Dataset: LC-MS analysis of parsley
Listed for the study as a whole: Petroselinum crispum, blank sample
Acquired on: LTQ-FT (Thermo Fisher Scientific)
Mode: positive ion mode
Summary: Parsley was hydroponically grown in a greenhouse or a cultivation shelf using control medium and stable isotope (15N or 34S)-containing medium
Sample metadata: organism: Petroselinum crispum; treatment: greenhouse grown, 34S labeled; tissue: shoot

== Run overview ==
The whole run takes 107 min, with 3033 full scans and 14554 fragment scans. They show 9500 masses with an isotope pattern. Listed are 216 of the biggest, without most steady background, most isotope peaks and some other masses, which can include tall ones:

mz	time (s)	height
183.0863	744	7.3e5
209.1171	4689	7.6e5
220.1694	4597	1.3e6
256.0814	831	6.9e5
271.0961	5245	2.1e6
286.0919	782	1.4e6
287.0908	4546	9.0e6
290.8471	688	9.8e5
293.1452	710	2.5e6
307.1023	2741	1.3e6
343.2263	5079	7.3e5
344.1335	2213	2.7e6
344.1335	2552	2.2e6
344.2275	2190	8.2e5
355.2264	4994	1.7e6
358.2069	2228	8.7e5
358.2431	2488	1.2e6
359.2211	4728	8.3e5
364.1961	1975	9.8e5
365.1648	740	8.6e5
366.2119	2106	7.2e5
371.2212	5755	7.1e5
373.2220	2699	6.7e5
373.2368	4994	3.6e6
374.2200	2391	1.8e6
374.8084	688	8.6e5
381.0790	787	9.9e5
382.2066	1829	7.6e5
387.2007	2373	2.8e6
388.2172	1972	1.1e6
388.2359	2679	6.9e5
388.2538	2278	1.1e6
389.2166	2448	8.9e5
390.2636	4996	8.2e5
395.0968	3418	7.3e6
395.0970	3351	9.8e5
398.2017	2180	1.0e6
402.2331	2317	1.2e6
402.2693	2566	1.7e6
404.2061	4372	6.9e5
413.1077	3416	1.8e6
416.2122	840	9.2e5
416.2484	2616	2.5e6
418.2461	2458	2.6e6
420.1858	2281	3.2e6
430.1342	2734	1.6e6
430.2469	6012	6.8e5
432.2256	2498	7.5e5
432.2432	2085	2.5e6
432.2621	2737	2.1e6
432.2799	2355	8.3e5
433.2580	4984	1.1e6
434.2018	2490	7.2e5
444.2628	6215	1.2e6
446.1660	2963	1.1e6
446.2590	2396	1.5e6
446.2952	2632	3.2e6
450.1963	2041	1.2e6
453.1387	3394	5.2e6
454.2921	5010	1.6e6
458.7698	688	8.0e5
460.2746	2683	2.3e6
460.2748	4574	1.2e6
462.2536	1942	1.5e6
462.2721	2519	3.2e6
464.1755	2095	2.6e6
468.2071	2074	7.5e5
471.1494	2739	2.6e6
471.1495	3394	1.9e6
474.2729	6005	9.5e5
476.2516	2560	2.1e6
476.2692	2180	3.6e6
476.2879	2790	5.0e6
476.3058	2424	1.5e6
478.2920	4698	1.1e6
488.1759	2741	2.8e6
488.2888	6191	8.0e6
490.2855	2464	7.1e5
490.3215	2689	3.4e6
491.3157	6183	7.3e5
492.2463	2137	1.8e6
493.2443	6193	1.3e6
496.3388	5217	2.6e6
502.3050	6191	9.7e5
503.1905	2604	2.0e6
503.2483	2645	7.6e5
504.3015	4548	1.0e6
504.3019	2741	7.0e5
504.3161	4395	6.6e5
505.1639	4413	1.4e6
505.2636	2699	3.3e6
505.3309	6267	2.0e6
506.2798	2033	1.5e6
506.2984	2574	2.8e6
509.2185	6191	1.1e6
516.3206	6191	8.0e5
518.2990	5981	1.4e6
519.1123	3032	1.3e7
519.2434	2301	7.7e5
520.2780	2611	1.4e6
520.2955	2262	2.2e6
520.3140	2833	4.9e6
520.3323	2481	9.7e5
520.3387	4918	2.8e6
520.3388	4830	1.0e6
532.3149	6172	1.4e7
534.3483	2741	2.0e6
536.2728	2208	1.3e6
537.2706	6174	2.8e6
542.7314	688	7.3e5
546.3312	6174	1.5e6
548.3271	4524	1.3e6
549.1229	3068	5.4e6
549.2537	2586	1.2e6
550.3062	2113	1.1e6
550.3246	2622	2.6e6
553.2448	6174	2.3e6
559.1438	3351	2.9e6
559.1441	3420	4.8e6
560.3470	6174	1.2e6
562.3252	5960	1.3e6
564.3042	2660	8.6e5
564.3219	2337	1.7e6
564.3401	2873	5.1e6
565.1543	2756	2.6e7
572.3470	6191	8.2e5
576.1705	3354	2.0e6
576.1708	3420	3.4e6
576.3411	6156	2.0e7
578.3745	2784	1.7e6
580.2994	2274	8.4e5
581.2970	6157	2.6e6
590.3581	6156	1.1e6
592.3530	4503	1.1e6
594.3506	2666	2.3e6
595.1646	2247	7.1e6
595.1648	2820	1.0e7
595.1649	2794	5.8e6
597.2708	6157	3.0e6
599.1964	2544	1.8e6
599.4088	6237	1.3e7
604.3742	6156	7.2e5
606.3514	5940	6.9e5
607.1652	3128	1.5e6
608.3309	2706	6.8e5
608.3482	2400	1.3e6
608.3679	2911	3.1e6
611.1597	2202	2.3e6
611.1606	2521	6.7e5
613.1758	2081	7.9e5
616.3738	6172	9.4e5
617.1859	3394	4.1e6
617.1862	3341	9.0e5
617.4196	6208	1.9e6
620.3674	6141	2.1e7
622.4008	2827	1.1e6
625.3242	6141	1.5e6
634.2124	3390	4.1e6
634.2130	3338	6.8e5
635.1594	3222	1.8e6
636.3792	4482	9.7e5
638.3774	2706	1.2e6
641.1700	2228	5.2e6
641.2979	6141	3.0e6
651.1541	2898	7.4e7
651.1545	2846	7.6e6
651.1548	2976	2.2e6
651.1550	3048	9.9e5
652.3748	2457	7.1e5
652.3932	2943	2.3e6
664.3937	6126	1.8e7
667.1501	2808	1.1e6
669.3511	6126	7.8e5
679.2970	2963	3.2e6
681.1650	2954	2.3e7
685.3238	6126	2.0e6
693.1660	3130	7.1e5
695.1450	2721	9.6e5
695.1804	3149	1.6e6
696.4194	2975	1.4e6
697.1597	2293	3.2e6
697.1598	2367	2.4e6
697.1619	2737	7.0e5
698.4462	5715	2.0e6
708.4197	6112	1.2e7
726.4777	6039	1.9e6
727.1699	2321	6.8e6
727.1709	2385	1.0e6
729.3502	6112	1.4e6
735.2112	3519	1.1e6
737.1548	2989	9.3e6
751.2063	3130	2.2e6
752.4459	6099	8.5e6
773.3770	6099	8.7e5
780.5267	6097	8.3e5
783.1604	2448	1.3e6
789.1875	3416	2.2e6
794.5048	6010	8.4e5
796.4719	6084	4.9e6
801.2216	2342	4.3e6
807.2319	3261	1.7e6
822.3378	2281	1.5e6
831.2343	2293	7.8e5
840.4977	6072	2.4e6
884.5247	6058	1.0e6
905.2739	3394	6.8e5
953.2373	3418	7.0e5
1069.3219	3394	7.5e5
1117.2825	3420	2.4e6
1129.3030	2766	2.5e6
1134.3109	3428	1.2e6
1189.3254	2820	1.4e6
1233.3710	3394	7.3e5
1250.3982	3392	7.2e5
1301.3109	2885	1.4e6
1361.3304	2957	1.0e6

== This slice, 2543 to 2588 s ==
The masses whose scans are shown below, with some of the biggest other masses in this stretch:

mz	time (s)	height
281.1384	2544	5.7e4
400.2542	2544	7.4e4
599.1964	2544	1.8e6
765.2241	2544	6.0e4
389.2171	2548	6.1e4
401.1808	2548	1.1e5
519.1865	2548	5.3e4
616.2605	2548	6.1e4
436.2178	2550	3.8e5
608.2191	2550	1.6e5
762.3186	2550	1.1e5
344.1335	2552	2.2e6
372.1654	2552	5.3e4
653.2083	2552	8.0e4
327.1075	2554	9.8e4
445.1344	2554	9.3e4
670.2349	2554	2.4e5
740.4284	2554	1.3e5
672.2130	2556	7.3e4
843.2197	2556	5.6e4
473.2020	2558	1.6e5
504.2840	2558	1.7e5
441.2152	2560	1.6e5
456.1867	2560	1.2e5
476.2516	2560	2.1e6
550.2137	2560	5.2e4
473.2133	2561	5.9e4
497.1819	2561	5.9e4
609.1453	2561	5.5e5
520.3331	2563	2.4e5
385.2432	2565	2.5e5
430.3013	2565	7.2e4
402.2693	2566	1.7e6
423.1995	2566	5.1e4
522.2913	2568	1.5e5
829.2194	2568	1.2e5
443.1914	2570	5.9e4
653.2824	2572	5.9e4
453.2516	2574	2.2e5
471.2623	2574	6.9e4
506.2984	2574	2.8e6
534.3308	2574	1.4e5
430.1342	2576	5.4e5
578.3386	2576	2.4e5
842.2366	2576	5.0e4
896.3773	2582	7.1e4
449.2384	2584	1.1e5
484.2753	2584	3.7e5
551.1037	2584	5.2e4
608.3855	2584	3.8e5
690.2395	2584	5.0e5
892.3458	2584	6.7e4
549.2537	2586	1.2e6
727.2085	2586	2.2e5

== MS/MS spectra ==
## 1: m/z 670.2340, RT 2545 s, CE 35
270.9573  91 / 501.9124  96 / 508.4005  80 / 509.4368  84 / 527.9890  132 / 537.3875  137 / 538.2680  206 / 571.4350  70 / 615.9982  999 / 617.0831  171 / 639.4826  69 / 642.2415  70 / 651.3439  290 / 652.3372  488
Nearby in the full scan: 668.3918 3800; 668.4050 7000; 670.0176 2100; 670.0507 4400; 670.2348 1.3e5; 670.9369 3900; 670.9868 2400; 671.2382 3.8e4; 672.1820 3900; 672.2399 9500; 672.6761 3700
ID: Best ion formula, uncertain: C30H40NO16+. Some main peaks are unassigned, so the spectrum may be mixed.

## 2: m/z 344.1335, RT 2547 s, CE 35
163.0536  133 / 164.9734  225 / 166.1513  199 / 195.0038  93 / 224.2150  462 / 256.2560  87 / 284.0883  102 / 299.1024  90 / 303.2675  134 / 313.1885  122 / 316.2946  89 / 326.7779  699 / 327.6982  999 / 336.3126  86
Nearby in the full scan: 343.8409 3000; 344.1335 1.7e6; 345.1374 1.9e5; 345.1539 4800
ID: Composition C15H22NO8+; not identified further. This scan alone may not settle the call. Some main peaks are unassigned, so the spectrum may be mixed.

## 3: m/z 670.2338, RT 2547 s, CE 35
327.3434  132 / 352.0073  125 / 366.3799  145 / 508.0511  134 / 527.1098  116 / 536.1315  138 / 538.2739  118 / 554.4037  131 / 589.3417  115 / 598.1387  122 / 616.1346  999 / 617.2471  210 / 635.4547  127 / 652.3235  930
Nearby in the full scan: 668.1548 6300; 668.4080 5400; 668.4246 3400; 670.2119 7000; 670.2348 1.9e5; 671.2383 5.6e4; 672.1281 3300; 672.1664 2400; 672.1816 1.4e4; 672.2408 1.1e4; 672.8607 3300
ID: Best ion formula, uncertain: C30H40NO16+. Some main peaks are unassigned, so the spectrum may be mixed.

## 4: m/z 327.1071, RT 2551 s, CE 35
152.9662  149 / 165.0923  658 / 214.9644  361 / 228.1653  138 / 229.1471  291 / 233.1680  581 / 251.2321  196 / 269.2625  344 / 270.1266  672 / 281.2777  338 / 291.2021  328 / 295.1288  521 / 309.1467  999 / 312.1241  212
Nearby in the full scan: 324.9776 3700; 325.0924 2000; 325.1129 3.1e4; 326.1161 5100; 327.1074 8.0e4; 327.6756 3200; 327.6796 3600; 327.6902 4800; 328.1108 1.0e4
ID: Best ion formula, uncertain: C15H19O8+. Another ion of the same compound would help confirm this. Some main peaks are unassigned, so the spectrum may be mixed.

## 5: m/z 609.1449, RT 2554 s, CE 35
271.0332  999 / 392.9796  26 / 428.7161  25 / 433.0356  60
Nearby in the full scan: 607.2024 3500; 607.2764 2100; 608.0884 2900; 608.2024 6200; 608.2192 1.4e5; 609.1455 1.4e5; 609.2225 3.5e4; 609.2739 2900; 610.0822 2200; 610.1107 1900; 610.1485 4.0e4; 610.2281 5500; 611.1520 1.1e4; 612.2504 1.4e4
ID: Best ion formula, uncertain: C27H29O16+. This scan alone may not settle the call. Some main peaks are unassigned, so the spectrum may be mixed.

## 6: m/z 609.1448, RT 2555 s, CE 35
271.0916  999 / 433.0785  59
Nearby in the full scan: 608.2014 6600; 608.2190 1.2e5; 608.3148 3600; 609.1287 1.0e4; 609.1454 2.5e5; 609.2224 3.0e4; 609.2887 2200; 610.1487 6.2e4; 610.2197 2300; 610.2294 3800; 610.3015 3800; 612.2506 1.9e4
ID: Best ion formula, uncertain: C27H29O16+. This scan alone may not settle the call. Some main peaks are unassigned, so the spectrum may be mixed.

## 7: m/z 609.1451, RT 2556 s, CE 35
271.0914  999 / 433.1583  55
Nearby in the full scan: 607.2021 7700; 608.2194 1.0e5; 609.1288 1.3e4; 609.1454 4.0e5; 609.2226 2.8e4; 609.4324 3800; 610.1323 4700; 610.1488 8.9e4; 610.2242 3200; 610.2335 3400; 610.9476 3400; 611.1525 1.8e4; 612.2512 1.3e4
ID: Best ion formula, uncertain: C27H29O16+. This scan alone may not settle the call. Some main peaks are unassigned, so the spectrum may be mixed.

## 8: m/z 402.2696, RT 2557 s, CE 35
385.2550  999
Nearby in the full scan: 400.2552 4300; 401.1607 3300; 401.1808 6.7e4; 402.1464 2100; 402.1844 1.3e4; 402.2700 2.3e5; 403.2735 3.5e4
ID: Composition C17H40NO9+; not identified further. This scan alone may not settle the call. Some main peaks are unassigned, so the spectrum may be mixed.

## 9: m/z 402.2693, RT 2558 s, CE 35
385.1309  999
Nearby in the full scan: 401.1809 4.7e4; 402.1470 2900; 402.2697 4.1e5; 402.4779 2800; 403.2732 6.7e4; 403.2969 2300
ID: Composition C17H40NO9+; not identified further. This scan alone may not settle the call. Some main peaks are unassigned, so the spectrum may be mixed.

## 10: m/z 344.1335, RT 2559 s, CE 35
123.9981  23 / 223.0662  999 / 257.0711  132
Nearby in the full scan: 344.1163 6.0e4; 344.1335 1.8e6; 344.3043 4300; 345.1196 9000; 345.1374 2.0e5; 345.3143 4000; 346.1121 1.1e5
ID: Composition C15H22NO8+; not identified further. This scan alone may not settle the call. Some main peaks are unassigned, so the spectrum may be mixed.

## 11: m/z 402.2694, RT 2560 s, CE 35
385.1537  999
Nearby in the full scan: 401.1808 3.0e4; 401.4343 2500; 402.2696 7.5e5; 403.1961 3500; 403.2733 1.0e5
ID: Composition C17H40NO9+; not identified further. This scan alone may not settle the call. Some main peaks are unassigned, so the spectrum may be mixed.

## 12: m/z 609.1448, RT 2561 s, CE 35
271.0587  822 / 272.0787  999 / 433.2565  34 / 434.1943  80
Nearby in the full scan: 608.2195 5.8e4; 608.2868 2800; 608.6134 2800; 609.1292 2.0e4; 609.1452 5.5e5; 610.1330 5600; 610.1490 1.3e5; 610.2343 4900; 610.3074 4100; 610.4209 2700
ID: Best ion formula, uncertain: C27H29O16+. This scan alone may not settle the call. Some main peaks are unassigned, so the spectrum may be mixed.

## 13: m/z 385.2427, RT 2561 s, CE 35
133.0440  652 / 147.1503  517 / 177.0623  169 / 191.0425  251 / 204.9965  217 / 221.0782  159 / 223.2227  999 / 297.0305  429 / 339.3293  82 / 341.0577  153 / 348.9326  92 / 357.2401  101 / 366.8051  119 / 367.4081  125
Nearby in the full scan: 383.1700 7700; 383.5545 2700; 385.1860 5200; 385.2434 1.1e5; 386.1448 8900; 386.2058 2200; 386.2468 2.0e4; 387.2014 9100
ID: Composition C17H37O9+; not identified further. Another ion of the same compound would help confirm this. Some main peaks are unassigned, so the spectrum may be mixed.

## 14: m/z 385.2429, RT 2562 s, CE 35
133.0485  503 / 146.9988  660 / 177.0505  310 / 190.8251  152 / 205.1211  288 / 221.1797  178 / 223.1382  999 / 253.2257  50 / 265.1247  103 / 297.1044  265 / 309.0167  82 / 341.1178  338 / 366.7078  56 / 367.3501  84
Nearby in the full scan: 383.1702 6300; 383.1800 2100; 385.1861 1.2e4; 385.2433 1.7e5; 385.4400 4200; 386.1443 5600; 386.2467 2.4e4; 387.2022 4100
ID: Composition C17H37O9+; not identified further. Another ion of the same compound would help confirm this.

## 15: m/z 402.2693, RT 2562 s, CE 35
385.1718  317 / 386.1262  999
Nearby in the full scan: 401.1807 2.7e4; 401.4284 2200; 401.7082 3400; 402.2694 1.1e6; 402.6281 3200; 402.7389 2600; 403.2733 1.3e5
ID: Composition C17H40NO9+; not identified further. This scan alone may not settle the call. Some main peaks are unassigned, so the spectrum may be mixed.

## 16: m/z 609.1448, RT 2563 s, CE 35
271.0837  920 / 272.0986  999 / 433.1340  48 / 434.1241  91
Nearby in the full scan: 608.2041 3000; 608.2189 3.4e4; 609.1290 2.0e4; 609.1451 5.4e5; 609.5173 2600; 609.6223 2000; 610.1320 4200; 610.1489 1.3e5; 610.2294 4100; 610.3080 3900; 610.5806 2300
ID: Composition C27H29O16+; not identified further. This scan alone may not settle the call. Some main peaks are unassigned, so the spectrum may be mixed.

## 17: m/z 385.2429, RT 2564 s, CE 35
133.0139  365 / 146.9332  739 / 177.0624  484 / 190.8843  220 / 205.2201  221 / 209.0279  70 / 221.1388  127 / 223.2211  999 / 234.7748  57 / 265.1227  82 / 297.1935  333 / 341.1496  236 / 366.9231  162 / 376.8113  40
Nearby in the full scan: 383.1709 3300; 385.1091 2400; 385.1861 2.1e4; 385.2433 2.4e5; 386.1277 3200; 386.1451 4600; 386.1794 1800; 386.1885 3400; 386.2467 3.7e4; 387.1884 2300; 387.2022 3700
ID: Composition C17H37O9+; not identified further. Another ion of the same compound would help confirm this. Some main peaks are unassigned, so the spectrum may be mixed.

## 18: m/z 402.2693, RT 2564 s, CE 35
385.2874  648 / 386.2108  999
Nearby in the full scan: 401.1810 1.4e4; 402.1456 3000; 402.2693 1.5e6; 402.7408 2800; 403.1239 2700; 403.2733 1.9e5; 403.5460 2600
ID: Composition C17H40NO9+; not identified further. This scan alone may not settle the call. Some main peaks are unassigned, so the spectrum may be mixed.

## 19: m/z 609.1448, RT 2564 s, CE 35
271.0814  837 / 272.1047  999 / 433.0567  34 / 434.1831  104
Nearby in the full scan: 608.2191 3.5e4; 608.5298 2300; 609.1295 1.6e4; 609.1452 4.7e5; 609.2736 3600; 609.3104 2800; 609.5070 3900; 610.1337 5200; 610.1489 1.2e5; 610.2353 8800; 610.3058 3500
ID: Ion C27H29O16+, likely [M+H]+ of C27H28O16; structure open. This scan alone may not settle the call. Confidence 0.92.
Ranked candidates for C27H28O16 [M+H]+: O=C(O)C1OC(Oc2cc(O)c3c(=O)cc(-c4ccc(OC5OC(CO)C(O)C(O)C5O)cc4)oc3c2)C(O)C(O)C1O (in silico) 0.09 | O=C(O)C1OC(Oc2ccc(-c3cc(=O)c4c(O)cc(OC5OC(CO)C(O)C(O)C5O)cc4o3)cc2)C(O)C(O)C1O (in silico) 0.05 | other 0.86

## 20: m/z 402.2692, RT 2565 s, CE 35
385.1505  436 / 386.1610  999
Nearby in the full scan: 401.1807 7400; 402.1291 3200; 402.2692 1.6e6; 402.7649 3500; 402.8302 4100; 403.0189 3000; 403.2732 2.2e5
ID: Composition C17H40NO9+; not identified further. This scan alone may not settle the call. Some main peaks are unassigned, so the spectrum may be mixed.

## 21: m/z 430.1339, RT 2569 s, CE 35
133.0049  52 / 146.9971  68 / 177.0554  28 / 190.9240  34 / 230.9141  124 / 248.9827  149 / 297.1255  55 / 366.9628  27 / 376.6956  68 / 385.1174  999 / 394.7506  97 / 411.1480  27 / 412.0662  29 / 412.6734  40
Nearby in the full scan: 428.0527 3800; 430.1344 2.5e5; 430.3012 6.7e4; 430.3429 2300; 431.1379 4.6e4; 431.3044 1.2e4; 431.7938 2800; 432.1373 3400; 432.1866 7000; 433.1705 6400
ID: Tentative formulas, best first: C23H22FKN3O2+, score 0.10.

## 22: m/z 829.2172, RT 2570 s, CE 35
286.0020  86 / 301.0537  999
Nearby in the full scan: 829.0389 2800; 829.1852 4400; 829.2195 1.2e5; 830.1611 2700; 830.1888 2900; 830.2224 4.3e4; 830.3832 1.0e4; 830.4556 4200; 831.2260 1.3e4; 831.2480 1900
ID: Best ion formula, uncertain: C39H41O20+. This scan alone may not settle the call.

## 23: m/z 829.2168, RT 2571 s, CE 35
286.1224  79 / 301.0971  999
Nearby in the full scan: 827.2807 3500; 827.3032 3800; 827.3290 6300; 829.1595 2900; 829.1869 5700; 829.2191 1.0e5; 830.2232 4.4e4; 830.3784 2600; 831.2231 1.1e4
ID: Best ion formula, uncertain: C39H41O20+. This scan alone may not settle the call. Some main peaks are unassigned, so the spectrum may be mixed.

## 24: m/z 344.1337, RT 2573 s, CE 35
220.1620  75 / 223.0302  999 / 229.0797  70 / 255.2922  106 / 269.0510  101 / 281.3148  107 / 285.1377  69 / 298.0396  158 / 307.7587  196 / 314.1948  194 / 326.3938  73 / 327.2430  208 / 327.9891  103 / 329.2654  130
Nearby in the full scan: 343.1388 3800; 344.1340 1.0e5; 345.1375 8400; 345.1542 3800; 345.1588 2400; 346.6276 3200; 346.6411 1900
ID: Composition C15H22NO8+; not identified further. This scan alone may not settle the call.

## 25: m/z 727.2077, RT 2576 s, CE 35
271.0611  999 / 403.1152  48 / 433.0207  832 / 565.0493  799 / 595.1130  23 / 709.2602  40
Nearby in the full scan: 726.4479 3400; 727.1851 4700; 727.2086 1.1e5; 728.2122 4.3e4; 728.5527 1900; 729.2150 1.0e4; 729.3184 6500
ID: Best ion formula, uncertain: C32H39O19+. This scan alone may not settle the call.

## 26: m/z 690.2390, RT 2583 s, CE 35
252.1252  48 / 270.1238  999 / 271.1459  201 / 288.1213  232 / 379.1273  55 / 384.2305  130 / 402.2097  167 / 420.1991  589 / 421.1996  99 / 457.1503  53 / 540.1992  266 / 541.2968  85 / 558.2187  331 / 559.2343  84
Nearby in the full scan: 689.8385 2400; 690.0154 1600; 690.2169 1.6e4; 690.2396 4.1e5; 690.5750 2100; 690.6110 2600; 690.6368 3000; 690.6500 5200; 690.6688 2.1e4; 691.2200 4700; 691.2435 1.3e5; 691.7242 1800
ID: Tentative formulas, best first: C25H46N3O15P2+, score 0.59. The first would be C25H45N3O15P2 as [M+H]+.

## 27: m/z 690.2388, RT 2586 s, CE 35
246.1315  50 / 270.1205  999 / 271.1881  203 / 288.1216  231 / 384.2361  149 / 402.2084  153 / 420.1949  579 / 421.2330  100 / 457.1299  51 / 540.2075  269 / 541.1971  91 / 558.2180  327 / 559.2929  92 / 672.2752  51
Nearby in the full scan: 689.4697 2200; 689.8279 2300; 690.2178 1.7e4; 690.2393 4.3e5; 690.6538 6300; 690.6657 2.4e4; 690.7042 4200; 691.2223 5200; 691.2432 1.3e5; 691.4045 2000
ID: Composition C33H40NO15+; not identified further. This scan alone may not settle the call.

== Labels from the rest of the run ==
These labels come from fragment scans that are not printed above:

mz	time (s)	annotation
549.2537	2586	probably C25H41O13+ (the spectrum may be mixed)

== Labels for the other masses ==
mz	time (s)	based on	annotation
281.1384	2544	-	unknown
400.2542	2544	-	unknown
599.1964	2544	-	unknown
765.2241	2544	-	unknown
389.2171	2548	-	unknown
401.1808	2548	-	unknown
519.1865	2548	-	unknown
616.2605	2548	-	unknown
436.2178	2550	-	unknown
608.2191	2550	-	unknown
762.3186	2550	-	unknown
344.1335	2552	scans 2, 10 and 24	probably C15H22NO8+ (the spectrum may be mixed)
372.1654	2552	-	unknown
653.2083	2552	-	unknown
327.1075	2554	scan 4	tentatively C15H19O8+ (the spectrum may be mixed)
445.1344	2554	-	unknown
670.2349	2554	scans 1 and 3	tentatively C30H40NO16+ (the spectrum may be mixed)
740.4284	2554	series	probably a PEG-type polymer or detergent, one of a series with steps of C2H4O
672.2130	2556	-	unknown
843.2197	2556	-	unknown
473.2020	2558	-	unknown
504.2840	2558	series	probably a PEG-type polymer or detergent, one of a series with steps of C2H4O
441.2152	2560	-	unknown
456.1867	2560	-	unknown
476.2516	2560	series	probably a PEG-type polymer or detergent, one of a series with steps of C2H4O
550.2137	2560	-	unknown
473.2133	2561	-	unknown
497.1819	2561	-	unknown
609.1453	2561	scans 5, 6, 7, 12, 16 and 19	probably C27H28O16 [M+H]+
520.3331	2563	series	probably a PEG-type polymer or detergent, one of a series with steps of C2H4O
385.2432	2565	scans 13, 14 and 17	probably C17H37O9+ (the spectrum may be mixed), in a PEG-type series, so probably a contaminant
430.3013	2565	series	probably a PEG-type polymer or detergent, one of a series with steps of C2H4O
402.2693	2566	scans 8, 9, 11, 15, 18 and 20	probably C17H40NO9+ (the spectrum may be mixed), in a PEG-type series, so probably a contaminant
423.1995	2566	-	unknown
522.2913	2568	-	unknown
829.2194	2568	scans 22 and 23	tentatively C39H41O20+
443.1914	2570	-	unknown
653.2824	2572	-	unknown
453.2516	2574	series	probably a PEG-type polymer or detergent, one of a series with steps of C2H4O
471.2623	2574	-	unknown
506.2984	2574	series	probably a PEG-type polymer or detergent, one of a series with steps of C2H4O
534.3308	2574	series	probably a PEG-type polymer or detergent, one of a series with steps of C2H4O
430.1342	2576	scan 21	unknown
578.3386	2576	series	probably a PEG-type polymer or detergent, one of a series with steps of C2H4O
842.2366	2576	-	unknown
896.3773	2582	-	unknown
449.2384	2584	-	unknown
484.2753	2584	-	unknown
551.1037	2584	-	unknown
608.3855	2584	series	probably a PEG-type polymer or detergent, one of a series with steps of C2H4O
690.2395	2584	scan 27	probably C33H40NO15+
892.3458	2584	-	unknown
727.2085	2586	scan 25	tentatively C32H39O19+